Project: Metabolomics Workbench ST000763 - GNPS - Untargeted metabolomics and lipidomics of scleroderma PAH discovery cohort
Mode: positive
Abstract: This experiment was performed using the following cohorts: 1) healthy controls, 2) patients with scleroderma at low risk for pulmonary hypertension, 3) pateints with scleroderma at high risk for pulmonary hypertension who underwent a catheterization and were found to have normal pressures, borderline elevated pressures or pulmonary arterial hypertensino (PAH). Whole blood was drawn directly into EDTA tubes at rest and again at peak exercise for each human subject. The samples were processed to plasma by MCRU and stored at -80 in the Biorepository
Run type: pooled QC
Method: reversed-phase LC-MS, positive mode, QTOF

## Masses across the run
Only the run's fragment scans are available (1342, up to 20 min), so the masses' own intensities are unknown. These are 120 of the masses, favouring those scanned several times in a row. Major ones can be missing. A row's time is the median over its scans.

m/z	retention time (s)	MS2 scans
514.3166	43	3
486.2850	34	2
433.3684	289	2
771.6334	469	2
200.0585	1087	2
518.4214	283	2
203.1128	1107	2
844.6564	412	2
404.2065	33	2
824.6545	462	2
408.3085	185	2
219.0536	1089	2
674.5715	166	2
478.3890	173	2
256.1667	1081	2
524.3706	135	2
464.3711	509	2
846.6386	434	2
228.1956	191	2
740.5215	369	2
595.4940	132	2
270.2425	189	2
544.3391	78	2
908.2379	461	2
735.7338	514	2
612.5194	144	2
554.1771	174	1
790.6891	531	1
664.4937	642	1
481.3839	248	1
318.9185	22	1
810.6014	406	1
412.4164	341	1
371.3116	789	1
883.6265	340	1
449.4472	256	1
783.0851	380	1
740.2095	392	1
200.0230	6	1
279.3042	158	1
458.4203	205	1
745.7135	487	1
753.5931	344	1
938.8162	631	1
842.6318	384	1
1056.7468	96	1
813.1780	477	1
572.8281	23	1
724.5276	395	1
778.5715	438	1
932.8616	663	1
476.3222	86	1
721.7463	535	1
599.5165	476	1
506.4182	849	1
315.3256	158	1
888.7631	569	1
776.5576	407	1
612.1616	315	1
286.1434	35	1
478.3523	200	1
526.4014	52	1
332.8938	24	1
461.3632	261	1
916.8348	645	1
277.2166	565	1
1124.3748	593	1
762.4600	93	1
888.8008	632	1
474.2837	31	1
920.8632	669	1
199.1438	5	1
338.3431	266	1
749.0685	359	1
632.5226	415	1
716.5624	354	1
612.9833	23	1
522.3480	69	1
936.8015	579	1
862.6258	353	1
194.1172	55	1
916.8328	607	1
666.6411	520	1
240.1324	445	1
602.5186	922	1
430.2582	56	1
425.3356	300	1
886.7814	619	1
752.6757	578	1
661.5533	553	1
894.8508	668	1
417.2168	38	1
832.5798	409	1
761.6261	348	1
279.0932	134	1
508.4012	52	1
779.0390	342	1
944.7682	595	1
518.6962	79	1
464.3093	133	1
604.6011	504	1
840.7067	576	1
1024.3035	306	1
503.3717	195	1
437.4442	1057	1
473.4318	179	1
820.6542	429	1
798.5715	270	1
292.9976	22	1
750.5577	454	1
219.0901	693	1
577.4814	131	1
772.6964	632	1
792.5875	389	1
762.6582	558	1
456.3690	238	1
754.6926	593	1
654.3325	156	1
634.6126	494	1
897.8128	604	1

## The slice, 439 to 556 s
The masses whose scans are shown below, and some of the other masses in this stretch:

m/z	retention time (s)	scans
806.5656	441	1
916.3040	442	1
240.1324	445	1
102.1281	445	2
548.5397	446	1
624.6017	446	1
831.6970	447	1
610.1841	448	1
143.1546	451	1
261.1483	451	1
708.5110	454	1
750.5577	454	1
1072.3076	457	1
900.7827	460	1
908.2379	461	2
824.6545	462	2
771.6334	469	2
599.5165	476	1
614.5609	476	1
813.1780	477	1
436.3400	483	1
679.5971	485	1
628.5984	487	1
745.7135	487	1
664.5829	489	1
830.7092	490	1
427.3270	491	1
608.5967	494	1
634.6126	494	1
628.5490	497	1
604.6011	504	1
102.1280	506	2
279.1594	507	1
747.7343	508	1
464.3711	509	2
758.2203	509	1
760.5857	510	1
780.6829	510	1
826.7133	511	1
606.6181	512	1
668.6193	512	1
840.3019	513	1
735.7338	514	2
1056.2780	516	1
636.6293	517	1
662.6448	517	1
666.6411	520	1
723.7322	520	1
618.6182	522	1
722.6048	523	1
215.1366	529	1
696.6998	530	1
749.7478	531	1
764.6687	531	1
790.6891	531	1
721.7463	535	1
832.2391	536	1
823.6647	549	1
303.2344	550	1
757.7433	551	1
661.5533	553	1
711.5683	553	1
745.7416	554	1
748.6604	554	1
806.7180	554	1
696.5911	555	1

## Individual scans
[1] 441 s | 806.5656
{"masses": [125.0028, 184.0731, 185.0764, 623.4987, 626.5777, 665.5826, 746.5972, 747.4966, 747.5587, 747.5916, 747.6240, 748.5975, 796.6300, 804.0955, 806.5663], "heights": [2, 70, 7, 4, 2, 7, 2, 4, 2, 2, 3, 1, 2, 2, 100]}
[M+H]+ of PC 38:6, C46H80NO8P.
Annotated peaks:
- 184.0731 C5H15NO4P+
- 747.4966 C43H72O8P+
- 806.5663 C46H81NO8P+ precursor

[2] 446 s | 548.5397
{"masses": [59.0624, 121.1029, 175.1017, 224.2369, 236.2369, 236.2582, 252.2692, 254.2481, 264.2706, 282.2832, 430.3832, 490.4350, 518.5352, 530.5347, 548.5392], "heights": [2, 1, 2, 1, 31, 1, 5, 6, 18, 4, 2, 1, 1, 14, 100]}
The ion is C36H70NO2+. Another ion of the same compound would help confirm this.
Annotated peaks:
- 236.2369 C16H30N+
- 252.2692 C17H34N+
- 254.2481 C16H32NO+
- 548.5392 C36H70NO2+ precursor

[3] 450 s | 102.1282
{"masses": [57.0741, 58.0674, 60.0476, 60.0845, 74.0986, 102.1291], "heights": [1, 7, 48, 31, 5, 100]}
Ion formula probably C6H16N+.

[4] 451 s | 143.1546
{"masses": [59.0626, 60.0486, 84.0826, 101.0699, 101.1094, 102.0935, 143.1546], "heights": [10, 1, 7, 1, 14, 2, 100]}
Ion formula probably C8H19N2+. This spectrum alone may not be enough to confirm it.

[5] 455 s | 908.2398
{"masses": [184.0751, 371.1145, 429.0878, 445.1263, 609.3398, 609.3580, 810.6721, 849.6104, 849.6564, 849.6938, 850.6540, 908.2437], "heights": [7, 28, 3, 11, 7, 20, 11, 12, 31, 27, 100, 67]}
Likely siloxane background ion. This scan alone may not settle the call.

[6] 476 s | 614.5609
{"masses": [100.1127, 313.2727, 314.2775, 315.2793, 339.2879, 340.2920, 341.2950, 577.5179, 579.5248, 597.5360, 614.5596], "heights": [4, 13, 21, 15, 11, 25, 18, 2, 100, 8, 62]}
The ion is C37H74NO5+. Likely class: Glycerolipids. The selected precursor is its M+2 isotope peak.

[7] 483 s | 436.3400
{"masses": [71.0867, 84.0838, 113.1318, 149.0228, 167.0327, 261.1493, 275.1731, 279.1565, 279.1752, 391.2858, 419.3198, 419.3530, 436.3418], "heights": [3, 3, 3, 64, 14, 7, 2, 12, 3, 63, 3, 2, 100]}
Likely formula C26H42O4 ([M+NH4]+, ion C26H46NO4+). Likely class: Benzene and substituted derivatives. This scan alone may not settle the call.
Annotated peaks:
- 113.1318 C8H17+
- 149.0228 C8H5O3+
- 391.2858 C24H39O4+
- 436.3418 C26H46NO4+ precursor

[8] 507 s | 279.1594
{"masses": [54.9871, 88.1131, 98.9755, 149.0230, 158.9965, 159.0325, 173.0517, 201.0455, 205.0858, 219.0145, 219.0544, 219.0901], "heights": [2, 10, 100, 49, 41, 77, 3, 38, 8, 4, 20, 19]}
Likely calcium adduct ion: CaC10H27N2O4+.

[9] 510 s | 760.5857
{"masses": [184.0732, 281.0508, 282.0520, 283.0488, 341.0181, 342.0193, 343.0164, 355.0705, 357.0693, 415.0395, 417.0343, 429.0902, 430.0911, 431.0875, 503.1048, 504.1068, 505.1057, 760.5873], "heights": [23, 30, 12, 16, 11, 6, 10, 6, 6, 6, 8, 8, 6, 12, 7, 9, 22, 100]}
PC 34:1, C42H82NO8P, [M+H]+; phosphatidylcholine by its class-specific fragments.
Annotated peaks:
- 184.0732 C5H15NO4P+
- 760.5873 C42H83NO8P+ precursor

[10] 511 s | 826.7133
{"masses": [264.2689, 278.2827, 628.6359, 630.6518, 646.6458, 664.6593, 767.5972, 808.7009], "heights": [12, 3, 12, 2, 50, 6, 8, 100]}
Likely formula C49H95NO8 ([M+H]+, ion C49H96NO8+). Likely class: Sphingolipids.
Annotated peaks:
- 264.2689 C18H34N+
- 628.6359 C43H82NO+
- 646.6458 C43H84NO2+
- 664.6593 C43H86NO3+
- 808.7009 C49H94NO7+

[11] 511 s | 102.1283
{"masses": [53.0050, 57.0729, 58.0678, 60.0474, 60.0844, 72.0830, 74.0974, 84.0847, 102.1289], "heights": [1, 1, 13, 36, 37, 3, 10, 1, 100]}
Ion formula probably C6H16N+.

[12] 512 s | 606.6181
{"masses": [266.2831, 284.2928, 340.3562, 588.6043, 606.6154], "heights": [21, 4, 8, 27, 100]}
The ion is C40H80NO2+. Likely class: Sphingolipids.
Annotated peaks:
- 266.2831 C18H36N+
- 284.2928 C18H38NO+
- 340.3562 C22H46NO+
- 588.6043 C40H78NO+
- 606.6154 C40H80NO2+ precursor
Candidates for C40H79NO2 [M+H]+, with the chance of each:
- N-[(E,2S,3R)-3-hydroxyoctadec-4-en-2-yl]docosanamide, CCCCCCCCCCCCCC=CC(O)C(C)NC(=O)CCCCCCCCCCCCCCCCCCCCC (43%)
- CCCCCCCCCCCCCC=CC(O)CCNC(=O)CCCCCCCCCCCCCCCCCCCCC (in silico) (3%)
- CCCCCCCCCCCCCC=CCC(CO)NC(=O)CCCCCCCCCCCCCCCCCCCCC (in silico) (3%)
- other (51%)

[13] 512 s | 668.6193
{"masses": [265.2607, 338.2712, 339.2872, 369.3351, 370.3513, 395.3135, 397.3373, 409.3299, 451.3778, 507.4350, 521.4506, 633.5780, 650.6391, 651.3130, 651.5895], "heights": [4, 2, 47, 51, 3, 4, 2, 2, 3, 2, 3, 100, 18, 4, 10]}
DG 18:1_20:0, C41H78O5, [M+NH4]+; diacylglycerol by its class-specific fragments.
Annotated peaks:
- 339.2872 C21H39O3+
- 369.3351 C23H45O3+
- 633.5780 C41H77O4+
- 651.5895 C41H79O5+

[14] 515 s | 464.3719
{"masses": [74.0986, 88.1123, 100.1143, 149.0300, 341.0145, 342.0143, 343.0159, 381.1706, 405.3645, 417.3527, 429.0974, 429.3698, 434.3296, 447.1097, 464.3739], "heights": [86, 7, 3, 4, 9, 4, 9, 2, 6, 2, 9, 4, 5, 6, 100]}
Ion formula probably C28H50NO4+. This scan alone may not settle the call.

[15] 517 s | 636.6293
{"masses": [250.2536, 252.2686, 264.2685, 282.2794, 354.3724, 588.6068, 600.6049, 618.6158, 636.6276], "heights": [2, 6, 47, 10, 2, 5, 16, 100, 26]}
Level 3: Cer 18:1;O2/23:0 | C41H81NO3 | [M+H]+.
Annotated peaks:
- 252.2686 C17H34N+
- 264.2685 C18H34N+
- 282.2794 C18H36NO+
- 588.6068 C40H78NO+
- 600.6049 C41H78NO+
- 618.6158 C41H80NO2+
- 636.6276 C41H82NO3+ precursor

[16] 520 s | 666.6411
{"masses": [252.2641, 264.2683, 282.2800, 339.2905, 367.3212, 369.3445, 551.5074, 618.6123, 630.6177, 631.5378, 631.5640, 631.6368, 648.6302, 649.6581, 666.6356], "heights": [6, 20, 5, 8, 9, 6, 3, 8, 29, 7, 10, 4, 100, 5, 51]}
[M+H]+ of Cer 42:1;O3, C42H83NO4.
Annotated peaks:
- 264.2683 C18H34N+
- 282.2800 C18H36NO+
- 339.2905 C21H39O3+
- 367.3212 C23H43O3+
- 630.6177 C42H80NO2+
- 648.6302 C42H82NO3+
- 666.6356 C42H84NO4+ precursor

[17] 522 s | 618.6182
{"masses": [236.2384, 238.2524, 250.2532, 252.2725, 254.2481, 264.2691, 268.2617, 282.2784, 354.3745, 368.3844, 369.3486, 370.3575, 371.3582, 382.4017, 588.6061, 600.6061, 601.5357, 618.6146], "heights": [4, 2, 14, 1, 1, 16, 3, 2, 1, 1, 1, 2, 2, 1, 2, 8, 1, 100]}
The ion is C41H80NO2+. Likely class: Sphingolipids.
Annotated peaks:
- 236.2384 C16H30N+
- 238.2524 C16H32N+
- 250.2532 C17H32N+
- 254.2481 C16H32NO+
- 264.2691 C18H34N+
- 268.2617 C17H34NO+
- 282.2784 C18H36NO+
- 354.3745 C23H48NO+
- 588.6061 C40H78NO+
- 600.6061 C41H78NO+
- 618.6146 C41H80NO2+ precursor

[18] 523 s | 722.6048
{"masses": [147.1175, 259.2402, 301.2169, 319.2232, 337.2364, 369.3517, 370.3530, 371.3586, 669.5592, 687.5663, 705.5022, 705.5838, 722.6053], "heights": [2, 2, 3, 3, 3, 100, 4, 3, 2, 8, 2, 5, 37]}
[M+NH4]+ of CE 20:4;O2, C47H76O4.
Annotated peaks:
- 369.3517 C27H45+
- 705.5838 C47H77O4+
- 722.6053 C47H80NO4+ precursor

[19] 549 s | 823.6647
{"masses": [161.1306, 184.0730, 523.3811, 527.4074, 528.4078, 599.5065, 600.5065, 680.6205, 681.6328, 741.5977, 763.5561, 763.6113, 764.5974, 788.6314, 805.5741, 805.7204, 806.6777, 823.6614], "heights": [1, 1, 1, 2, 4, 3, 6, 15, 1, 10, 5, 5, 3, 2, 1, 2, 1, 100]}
Ion formula probably C46H93N2NaO6P+.
Annotated peaks:
- 600.5065 C33H72NNaO4P+
- 763.6113 C43H85N2NaO5P+
- 764.5974 C43H84NNaO6P+
- 823.6614 C46H93N2NaO6P+ precursor

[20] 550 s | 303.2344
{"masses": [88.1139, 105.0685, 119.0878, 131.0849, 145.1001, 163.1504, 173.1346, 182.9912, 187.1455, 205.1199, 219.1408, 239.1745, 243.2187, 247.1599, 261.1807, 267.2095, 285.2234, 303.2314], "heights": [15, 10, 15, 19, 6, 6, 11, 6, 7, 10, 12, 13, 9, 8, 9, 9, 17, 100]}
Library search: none. No formula scored well. Precursor loses H2O to 285.2234.

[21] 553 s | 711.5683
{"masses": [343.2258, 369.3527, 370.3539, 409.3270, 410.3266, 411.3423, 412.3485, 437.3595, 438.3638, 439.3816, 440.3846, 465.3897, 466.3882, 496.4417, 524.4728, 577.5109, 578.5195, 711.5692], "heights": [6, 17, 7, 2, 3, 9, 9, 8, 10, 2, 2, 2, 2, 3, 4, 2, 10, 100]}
The ion is C47H76NaO3+. Another ion of the same compound would help confirm this.

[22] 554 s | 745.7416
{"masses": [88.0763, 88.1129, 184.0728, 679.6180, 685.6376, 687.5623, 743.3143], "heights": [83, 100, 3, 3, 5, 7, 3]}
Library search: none. No formula scored well. By mass alone: 88.1129 C5H14N+, 88.0763 C4H10NO+.

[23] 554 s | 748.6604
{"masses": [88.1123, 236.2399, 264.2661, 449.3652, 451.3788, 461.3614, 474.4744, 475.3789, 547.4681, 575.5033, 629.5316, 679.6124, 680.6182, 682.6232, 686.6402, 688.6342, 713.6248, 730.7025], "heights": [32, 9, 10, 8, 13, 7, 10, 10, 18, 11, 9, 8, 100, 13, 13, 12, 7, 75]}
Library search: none. No formula scored well. By mass alone: 88.1123 C5H14N+.

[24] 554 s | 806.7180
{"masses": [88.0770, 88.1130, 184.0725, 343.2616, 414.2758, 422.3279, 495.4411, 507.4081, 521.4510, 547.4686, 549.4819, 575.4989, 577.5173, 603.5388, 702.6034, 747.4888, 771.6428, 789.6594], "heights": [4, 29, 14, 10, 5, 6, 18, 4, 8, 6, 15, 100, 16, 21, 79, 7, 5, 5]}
Ion formula probably C50H96NO6+. This scan alone may not settle the call.

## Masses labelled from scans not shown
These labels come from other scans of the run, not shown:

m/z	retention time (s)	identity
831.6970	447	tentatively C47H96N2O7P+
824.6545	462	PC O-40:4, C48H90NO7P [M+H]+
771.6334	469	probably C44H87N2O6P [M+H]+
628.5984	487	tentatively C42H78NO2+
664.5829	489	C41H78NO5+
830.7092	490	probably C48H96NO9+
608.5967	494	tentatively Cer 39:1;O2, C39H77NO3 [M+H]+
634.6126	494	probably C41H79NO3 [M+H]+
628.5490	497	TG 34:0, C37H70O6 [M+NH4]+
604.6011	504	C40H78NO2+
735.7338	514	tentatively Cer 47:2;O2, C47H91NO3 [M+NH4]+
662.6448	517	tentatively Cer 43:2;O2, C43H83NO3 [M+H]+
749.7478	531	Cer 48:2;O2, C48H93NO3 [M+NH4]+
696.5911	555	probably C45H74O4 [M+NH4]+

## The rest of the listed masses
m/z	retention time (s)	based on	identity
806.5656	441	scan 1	PC 38:6, C46H80NO8P [M+H]+
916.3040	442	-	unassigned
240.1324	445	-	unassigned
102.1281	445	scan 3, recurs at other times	tentatively C6H16N+ (perhaps background, or a peak's tail)
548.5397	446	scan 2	probably C36H70NO2+
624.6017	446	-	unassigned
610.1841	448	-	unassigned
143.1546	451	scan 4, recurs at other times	tentatively C8H19N2+ (perhaps background, or a peak's tail)
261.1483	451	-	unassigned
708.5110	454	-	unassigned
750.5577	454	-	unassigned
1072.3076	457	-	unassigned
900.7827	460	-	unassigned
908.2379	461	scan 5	probably a siloxane background ion
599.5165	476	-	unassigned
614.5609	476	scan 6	perhaps an isotope peak of C37H74NO5+
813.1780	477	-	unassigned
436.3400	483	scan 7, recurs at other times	probably C26H42O4 [M+NH4]+ (perhaps background, or a peak's tail)
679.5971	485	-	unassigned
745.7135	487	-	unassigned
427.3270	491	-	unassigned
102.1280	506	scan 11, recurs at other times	tentatively C6H16N+ (perhaps background, or a peak's tail)
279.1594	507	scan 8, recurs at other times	probably a calcium adduct ion (perhaps background, or a peak's tail)
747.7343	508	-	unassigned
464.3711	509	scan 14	tentatively C28H50NO4+
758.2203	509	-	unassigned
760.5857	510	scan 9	PC 34:1, C42H82NO8P [M+H]+
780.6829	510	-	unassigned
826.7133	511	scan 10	probably C49H95NO8 [M+H]+
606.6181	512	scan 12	C40H80NO2+
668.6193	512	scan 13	DG 18:1_20:0, C41H78O5 [M+NH4]+
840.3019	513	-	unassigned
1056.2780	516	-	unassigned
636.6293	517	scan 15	Cer 18:1;O2/23:0, C41H81NO3 [M+H]+
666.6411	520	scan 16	Cer 42:1;O3, C42H83NO4 [M+H]+
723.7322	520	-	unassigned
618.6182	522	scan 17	C41H80NO2+
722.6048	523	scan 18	CE 20:4;O2, C47H76O4 [M+NH4]+
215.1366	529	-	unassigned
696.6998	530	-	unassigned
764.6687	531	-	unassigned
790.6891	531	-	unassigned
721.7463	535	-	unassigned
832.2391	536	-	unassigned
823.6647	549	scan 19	tentatively C46H93N2NaO6P+
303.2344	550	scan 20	unassigned
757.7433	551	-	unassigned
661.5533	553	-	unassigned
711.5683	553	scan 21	probably C47H76NaO3+
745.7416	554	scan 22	unassigned
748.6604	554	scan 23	unassigned
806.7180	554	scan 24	tentatively C50H96NO6+